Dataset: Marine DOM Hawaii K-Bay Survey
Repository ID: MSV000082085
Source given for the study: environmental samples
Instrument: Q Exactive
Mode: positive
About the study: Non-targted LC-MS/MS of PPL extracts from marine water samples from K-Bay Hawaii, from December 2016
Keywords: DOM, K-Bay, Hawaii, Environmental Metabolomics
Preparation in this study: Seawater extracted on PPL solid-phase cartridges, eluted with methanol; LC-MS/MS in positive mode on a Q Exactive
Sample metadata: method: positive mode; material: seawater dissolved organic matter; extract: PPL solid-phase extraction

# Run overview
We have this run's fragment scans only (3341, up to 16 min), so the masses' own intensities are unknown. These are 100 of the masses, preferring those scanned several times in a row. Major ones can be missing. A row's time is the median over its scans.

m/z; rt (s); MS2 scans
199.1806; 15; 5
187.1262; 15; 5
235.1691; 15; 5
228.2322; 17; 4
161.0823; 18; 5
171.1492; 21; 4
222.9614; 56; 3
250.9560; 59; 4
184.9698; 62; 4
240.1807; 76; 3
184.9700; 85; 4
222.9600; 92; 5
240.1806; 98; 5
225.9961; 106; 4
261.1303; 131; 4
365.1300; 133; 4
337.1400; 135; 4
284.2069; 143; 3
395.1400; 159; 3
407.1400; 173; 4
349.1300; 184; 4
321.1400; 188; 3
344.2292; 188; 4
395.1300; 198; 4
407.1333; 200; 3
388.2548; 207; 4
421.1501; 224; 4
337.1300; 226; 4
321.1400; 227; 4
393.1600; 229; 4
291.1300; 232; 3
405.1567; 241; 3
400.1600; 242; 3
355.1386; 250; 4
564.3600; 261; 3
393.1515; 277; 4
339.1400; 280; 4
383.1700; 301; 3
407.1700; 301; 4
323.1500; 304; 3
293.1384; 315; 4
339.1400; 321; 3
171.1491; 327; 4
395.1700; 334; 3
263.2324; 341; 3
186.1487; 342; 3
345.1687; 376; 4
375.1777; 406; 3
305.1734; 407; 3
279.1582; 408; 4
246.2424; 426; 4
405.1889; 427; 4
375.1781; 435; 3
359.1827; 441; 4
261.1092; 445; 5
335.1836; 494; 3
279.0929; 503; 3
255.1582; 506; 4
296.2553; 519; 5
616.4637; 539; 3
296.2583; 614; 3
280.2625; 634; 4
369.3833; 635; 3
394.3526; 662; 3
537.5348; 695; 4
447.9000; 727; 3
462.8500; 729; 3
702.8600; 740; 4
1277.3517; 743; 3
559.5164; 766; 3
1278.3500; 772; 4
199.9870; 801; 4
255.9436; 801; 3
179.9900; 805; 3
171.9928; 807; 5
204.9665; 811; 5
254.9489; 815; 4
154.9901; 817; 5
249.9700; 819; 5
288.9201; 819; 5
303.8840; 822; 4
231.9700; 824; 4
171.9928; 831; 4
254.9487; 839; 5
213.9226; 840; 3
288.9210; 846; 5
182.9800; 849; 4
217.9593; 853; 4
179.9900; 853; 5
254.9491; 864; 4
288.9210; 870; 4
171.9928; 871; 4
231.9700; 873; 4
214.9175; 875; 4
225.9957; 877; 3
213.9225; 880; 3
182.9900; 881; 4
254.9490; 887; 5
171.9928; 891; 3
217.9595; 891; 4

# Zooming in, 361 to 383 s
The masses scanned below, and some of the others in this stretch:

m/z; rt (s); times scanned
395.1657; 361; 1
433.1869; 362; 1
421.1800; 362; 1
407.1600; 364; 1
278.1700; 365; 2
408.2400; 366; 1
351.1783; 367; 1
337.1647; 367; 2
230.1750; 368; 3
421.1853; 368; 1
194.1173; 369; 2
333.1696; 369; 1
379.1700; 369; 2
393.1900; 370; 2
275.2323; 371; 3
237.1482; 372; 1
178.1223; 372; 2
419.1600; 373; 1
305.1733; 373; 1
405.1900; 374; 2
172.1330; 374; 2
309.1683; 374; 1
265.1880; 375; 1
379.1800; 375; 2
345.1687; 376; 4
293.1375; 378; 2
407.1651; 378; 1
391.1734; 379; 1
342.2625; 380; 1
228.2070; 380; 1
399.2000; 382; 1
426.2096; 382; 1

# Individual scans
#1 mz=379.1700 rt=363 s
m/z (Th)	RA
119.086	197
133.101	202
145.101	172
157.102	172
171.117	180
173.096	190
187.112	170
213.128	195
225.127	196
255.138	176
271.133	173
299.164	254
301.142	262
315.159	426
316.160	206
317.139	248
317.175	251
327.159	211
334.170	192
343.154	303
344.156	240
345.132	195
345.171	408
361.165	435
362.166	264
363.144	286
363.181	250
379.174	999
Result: Probably not a sample metabolite as such: calcium adduct ion, CaC15H33NO5S+. Estimated probability 0.52.

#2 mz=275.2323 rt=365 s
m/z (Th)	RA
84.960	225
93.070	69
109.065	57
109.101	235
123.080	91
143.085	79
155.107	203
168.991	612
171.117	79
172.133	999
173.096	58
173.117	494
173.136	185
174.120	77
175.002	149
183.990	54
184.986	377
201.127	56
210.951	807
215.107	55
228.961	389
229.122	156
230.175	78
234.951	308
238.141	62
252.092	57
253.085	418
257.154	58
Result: No annotation.

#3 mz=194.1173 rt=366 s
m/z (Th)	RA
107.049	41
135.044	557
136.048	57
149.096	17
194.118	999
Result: Ion formula C11H16NO2+; adduct and structure open. Estimated probability 0.99.
Peak formulas, by exact mass:
m/z 194.118 C11H16NO2+ (precursor)
m/z 135.044 C8H7O2+ loss of C3H9N
m/z 107.049 C7H7O+ loss of C4H9NO

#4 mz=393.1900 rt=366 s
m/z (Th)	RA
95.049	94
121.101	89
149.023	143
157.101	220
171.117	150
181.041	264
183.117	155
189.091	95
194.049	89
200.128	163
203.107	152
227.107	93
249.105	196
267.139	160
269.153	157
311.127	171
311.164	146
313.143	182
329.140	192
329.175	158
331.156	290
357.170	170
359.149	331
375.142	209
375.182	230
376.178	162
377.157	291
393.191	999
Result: Likely formula C21H28O7 ([M+H]+, ion C21H29O7+). Estimated probability 0.77.
Peak formulas, by exact mass:
m/z 393.191 C21H29O7+ (precursor)
m/z 375.182 C21H27O6+ loss of H2O
m/z 359.149 C20H23O6+
m/z 357.170 C21H25O5+ loss of 2 H2O
m/z 331.156 C19H23O5+ loss of C2H6O2
m/z 329.175 C20H25O4+ loss of CH2O2 + H2O
m/z 329.140 C19H21O5+
m/z 313.143 C19H21O4+
m/z 311.164 C20H23O3+
m/z 311.127 C19H19O4+
m/z 269.153 C18H21O2+
m/z 267.139 C18H19O2+
m/z 227.107 C15H15O2+
m/z 203.107 C13H15O2+
m/z 189.091 C12H13O2+
m/z 183.117 C14H15+
m/z 171.117 C13H15+
m/z 157.101 C12H13+
m/z 149.023 C8H5O3+
m/z 121.101 C9H13+
m/z 95.049 C6H7O+

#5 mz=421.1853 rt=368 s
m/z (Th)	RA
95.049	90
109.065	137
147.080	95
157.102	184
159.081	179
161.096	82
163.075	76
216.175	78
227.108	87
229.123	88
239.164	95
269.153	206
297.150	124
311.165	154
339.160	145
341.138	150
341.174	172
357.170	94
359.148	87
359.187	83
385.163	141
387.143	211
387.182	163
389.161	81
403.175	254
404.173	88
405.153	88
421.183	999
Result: Likely formula C22H28O8 ([M+H]+, ion C22H29O8+). Estimated probability 0.77.
Peak formulas, by exact mass:
m/z 421.183 C22H29O8+ (precursor)
m/z 405.153 C21H25O8+ loss of CH4
m/z 403.175 C22H27O7+ loss of H2O
m/z 389.161 C21H25O7+ loss of CH4O
m/z 387.143 C21H23O7+
m/z 385.163 C22H25O6+ loss of 2 H2O
m/z 359.187 C21H27O5+ loss of CH2O3
m/z 359.148 C20H23O6+ loss of C2H6O2
m/z 357.170 C21H25O5+ loss of CH2O2 + H2O
m/z 341.174 C21H25O4+ loss of CH4O4
m/z 341.138 C20H21O5+
m/z 339.160 C21H23O4+
m/z 311.165 C20H23O3+
m/z 297.150 C19H21O3+
m/z 269.153 C18H21O2+
m/z 239.164 C14H23O3+
m/z 229.123 C15H17O2+
m/z 227.108 C15H15O2+
m/z 163.075 C10H11O2+
m/z 161.096 C11H13O+
m/z 159.081 C11H11O+
m/z 157.102 C12H13+
m/z 147.080 C10H11O+
m/z 109.065 C7H9O+
m/z 95.049 C6H7O+

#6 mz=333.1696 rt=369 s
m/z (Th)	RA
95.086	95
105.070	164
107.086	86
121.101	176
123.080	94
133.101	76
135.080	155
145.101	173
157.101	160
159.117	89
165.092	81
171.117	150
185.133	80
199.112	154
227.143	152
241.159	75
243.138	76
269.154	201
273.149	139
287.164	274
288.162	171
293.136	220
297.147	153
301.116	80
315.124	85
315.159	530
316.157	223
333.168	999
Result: Ion formula C19H25O5+; adduct and structure open. Estimated probability 0.99.
Peak formulas, by exact mass:
m/z 333.168 C19H25O5+ (precursor)
m/z 315.159 C19H23O4+ loss of H2O
m/z 297.147 C19H21O3+ loss of 2 H2O
m/z 287.164 C18H23O3+ loss of CH2O2
m/z 273.149 C17H21O3+ loss of C2H4O2
m/z 269.154 C18H21O2+ loss of CH2O2 + H2O
m/z 243.138 C16H19O2+ loss of C3H6O3
m/z 241.159 C17H21O+ loss of C2H4O4
m/z 227.143 C16H19O+
m/z 199.112 C14H15O+
m/z 185.133 C14H17+
m/z 171.117 C13H15+
m/z 165.092 C10H13O2+
m/z 159.117 C12H15+
m/z 157.101 C12H13+
m/z 145.101 C11H13+
m/z 135.080 C9H11O+
m/z 133.101 C10H13+
m/z 123.080 C8H11O+
m/z 121.101 C9H13+
m/z 107.086 C8H11+
m/z 105.070 C8H9+
m/z 95.086 C7H11+

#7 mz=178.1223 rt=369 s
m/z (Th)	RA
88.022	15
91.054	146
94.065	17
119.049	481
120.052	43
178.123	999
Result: Ion formula C11H16NO+; adduct and structure open. Estimated probability 1.00.
Peak formulas, by exact mass:
m/z 178.123 C11H16NO+ (precursor)
m/z 119.049 C8H7O+ loss of C3H9N
m/z 91.054 C7H7+ loss of C4H9NO

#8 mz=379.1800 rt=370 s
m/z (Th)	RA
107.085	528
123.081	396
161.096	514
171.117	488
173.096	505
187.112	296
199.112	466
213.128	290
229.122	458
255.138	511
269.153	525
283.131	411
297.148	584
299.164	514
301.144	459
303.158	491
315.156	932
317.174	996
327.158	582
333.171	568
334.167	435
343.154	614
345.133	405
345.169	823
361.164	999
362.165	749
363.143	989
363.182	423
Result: Probably not a sample metabolite as such: calcium adduct ion, CaC16H34NO4Cl+. Estimated probability 0.66.

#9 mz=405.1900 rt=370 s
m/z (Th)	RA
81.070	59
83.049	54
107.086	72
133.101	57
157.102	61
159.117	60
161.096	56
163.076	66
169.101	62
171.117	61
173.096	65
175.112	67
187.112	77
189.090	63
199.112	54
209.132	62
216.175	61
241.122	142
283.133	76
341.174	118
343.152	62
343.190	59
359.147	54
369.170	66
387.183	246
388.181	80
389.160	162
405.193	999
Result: Ion formula C22H29O7+; adduct and structure open. Estimated probability 0.91.
Peak formulas, by exact mass:
m/z 405.193 C22H29O7+ (precursor)
m/z 389.160 C21H25O7+ loss of CH4
m/z 369.170 C22H25O5+ loss of 2 H2O
m/z 359.147 C20H23O6+ loss of C2H6O
m/z 343.190 C21H27O4+ loss of CH2O3
m/z 343.152 C20H23O5+ loss of C2H6O2
m/z 341.174 C21H25O4+ loss of CH2O2 + H2O
m/z 283.133 C18H19O3+
m/z 241.122 C16H17O2+
m/z 209.132 C16H17+
m/z 199.112 C14H15O+
m/z 189.090 C12H13O2+
m/z 187.112 C13H15O+
m/z 175.112 C12H15O+
m/z 173.096 C12H13O+
m/z 171.117 C13H15+
m/z 169.101 C13H13+
m/z 163.076 C10H11O2+
m/z 161.096 C11H13O+
m/z 159.117 C12H15+
m/z 157.102 C12H13+
m/z 133.101 C10H13+
m/z 107.086 C8H11+
m/z 83.049 C5H7O+
m/z 81.070 C6H9+

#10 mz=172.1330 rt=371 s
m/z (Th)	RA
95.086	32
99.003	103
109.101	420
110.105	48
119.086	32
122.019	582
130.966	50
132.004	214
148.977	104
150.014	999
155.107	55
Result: Ion formula C9H18NO2+; adduct and structure open. A better scan would help confirm this. Much of the strong signal is not assigned to this ion.

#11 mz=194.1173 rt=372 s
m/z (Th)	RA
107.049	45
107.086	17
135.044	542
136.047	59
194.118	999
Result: Ion formula C11H16NO2+; adduct and structure open. Estimated probability 0.99.
Peak formulas, by exact mass:
m/z 194.118 C11H16NO2+ (precursor)
m/z 135.044 C8H7O2+ loss of C3H9N
m/z 107.049 C7H7O+ loss of C4H9NO

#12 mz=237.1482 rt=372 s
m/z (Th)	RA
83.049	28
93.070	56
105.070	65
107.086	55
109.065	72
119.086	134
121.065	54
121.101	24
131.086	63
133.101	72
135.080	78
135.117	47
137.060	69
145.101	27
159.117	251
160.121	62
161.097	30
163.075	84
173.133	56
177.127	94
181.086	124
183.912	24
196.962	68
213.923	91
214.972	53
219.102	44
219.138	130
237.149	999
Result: Ion formula C14H21O3+; adduct and structure open. Estimated probability 1.00.
Peak formulas, by exact mass:
m/z 237.149 C14H21O3+ (precursor)
m/z 219.138 C14H19O2+ loss of H2O
m/z 181.086 C10H13O3+ loss of C4H8
m/z 177.127 C12H17O+ loss of C2H4O2
m/z 173.133 C13H17+ loss of CH2O2 + H2O
m/z 163.075 C10H11O2+ loss of C4H10O
m/z 161.097 C11H13O+ loss of C3H8O2
m/z 159.117 C12H15+ loss of C2H6O3
m/z 145.101 C11H13+ loss of C3H8O3
m/z 137.060 C8H9O2+
m/z 135.117 C10H15+
m/z 135.080 C9H11O+
m/z 133.101 C10H13+
m/z 131.086 C10H11+
m/z 121.101 C9H13+
m/z 121.065 C8H9O+
m/z 119.086 C9H11+
m/z 109.065 C7H9O+
m/z 107.086 C8H11+
m/z 105.070 C8H9+
m/z 93.070 C7H9+
m/z 83.049 C5H7O+

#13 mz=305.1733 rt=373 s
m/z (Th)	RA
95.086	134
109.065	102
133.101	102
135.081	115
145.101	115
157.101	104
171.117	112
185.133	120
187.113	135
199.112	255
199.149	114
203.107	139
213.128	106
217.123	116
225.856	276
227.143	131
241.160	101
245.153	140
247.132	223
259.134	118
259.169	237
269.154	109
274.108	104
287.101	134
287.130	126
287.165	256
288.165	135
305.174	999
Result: Best ion formula, uncertain: C18H25O4+. Estimated probability 0.60.
Peak formulas, by exact mass:
m/z 305.174 C18H25O4+ (precursor)
m/z 287.165 C18H23O3+ loss of H2O
m/z 269.154 C18H21O2+ loss of 2 H2O
m/z 259.169 C17H23O2+ loss of CH2O2
m/z 259.134 C16H19O3+ loss of C2H6O
m/z 247.132 C15H19O3+ loss of C3H6O
m/z 245.153 C16H21O2+ loss of C2H4O2
m/z 241.160 C17H21O+ loss of CH2O2 + H2O
m/z 227.143 C16H19O+ loss of C2H6O3
m/z 217.123 C14H17O2+ loss of C4H8O2
m/z 213.128 C15H17O+ loss of C3H8O3
m/z 203.107 C13H15O2+
m/z 199.149 C15H19+
m/z 199.112 C14H15O+
m/z 187.113 C13H15O+
m/z 185.133 C14H17+
m/z 171.117 C13H15+
m/z 157.101 C12H13+
m/z 145.101 C11H13+
m/z 135.081 C9H11O+
m/z 133.101 C10H13+
m/z 109.065 C7H9O+
m/z 95.086 C7H11+

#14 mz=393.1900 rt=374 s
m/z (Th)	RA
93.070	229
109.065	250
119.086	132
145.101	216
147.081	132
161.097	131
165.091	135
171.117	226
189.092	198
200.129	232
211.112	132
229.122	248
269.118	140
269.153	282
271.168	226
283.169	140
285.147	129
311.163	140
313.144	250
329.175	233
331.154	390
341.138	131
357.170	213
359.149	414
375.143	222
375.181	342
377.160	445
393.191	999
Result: Best ion formula, uncertain: C21H29O7+. Estimated probability 0.88.
Peak formulas, by exact mass:
m/z 393.191 C21H29O7+ (precursor)
m/z 377.160 C20H25O7+ loss of CH4
m/z 375.181 C21H27O6+ loss of H2O
m/z 359.149 C20H23O6+
m/z 357.170 C21H25O5+ loss of 2 H2O
m/z 341.138 C20H21O5+
m/z 331.154 C19H23O5+ loss of C2H6O2
m/z 329.175 C20H25O4+ loss of CH2O2 + H2O
m/z 313.144 C19H21O4+
m/z 311.163 C20H23O3+
m/z 285.147 C18H21O3+
m/z 283.169 C19H23O2+
m/z 271.168 C18H23O2+
m/z 269.153 C18H21O2+
m/z 229.122 C15H17O2+
m/z 211.112 C15H15O+
m/z 171.117 C13H15+
m/z 165.091 C10H13O2+
m/z 161.097 C11H13O+
m/z 147.081 C10H11O+
m/z 145.101 C11H13+
m/z 119.086 C9H11+
m/z 109.065 C7H9O+
m/z 93.070 C7H9+
Ranked candidates for C21H28O7 [M+H]+:
Nothospondin, COC1=C(C)C2CC(=O)OC3CC4C(C)C(O)C(O)C(=O)C4(C)C(C1=O)C32C (0.19)
something else (0.81)

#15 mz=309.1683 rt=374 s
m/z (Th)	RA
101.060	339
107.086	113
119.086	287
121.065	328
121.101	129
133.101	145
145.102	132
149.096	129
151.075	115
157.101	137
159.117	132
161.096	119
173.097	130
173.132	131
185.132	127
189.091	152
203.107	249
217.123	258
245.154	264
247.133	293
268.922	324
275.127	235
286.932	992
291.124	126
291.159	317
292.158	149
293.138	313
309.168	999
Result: Best ion formula, uncertain: C17H25O5+. Estimated probability 0.61.
Peak formulas, by exact mass:
m/z 309.168 C17H25O5+ (precursor)
m/z 293.138 C16H21O5+ loss of CH4
m/z 291.159 C17H23O4+ loss of H2O
m/z 275.127 C16H19O4+
m/z 247.133 C15H19O3+ loss of C2H6O2
m/z 245.154 C16H21O2+ loss of CH2O2 + H2O
m/z 217.123 C14H17O2+ loss of C3H8O3
m/z 203.107 C13H15O2+
m/z 189.091 C12H13O2+
m/z 185.132 C14H17+
m/z 173.132 C13H17+
m/z 173.097 C12H13O+
m/z 161.096 C11H13O+
m/z 159.117 C12H15+
m/z 157.101 C12H13+
m/z 151.075 C9H11O2+
m/z 149.096 C10H13O+
m/z 145.102 C11H13+
m/z 133.101 C10H13+
m/z 121.101 C9H13+
m/z 121.065 C8H9O+
m/z 119.086 C9H11+
m/z 107.086 C8H11+
m/z 101.060 C5H9O2+

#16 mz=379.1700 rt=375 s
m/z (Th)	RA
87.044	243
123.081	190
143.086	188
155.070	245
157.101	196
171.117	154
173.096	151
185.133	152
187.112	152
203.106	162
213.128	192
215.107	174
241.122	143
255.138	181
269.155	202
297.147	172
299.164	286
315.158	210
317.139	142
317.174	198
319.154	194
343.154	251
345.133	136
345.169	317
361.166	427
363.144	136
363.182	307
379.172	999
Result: By mass alone: 171.117 C13H15+, 157.101 C12H13+, 143.086 C11H11+, 87.044 C4H7O2+.

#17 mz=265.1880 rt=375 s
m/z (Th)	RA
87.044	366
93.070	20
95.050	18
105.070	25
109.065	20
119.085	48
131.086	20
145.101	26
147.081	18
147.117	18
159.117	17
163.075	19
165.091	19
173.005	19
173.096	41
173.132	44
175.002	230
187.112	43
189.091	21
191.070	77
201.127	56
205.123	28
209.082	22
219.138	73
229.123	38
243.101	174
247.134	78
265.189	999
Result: Ion formula C13H26N2NaO2+; adduct and structure open. Another ion of the same compound would help confirm this.

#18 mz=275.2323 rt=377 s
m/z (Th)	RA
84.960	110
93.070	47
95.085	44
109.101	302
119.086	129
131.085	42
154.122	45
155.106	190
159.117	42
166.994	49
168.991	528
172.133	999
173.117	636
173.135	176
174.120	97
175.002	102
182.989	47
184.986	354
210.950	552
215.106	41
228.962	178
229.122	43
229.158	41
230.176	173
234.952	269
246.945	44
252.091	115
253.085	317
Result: Precursor loses C2H7N to 230.176.

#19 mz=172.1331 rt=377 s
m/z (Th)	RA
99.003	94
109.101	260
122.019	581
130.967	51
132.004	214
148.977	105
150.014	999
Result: Ion formula C9H18NO2+; adduct and structure open. A better scan would help confirm this. Much of the strong signal is not assigned to this ion.

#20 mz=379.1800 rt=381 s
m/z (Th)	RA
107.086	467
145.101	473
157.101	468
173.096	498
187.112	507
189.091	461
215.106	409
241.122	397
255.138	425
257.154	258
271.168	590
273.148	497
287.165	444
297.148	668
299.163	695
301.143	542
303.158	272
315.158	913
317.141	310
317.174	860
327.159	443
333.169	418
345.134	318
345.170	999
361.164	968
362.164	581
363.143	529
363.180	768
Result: Probably not a sample metabolite as such: calcium adduct ion, CaC16H34NO4Cl+. Estimated probability 0.66.

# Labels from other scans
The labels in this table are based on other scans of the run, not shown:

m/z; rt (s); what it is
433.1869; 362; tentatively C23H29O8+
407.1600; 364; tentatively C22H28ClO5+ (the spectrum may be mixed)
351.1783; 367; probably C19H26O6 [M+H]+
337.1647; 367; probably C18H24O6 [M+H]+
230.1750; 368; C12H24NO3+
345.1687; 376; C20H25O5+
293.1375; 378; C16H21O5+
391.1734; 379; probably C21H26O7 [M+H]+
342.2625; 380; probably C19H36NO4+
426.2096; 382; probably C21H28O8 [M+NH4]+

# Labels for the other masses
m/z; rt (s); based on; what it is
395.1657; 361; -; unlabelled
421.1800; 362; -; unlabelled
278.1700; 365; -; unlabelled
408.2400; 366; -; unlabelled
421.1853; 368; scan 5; probably C22H28O8 [M+H]+
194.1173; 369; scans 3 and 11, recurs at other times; C11H16NO2+ (perhaps background, or a peak's tail)
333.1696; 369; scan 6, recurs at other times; C19H25O5+ (perhaps background, or a peak's tail)
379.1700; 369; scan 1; probably a calcium adduct ion
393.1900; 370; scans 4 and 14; probably C21H28O7 [M+H]+
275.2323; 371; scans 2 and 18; unlabelled
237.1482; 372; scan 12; C14H21O3+
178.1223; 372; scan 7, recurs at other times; C11H16NO+ (perhaps background, or a peak's tail)
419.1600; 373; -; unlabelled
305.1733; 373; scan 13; tentatively C18H25O4+
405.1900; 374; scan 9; C22H29O7+
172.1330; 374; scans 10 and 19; probably C9H18NO2+ (the spectrum may be mixed)
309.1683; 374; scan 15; tentatively C17H25O5+
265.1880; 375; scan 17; probably C13H26N2NaO2+
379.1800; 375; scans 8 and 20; probably a calcium adduct ion
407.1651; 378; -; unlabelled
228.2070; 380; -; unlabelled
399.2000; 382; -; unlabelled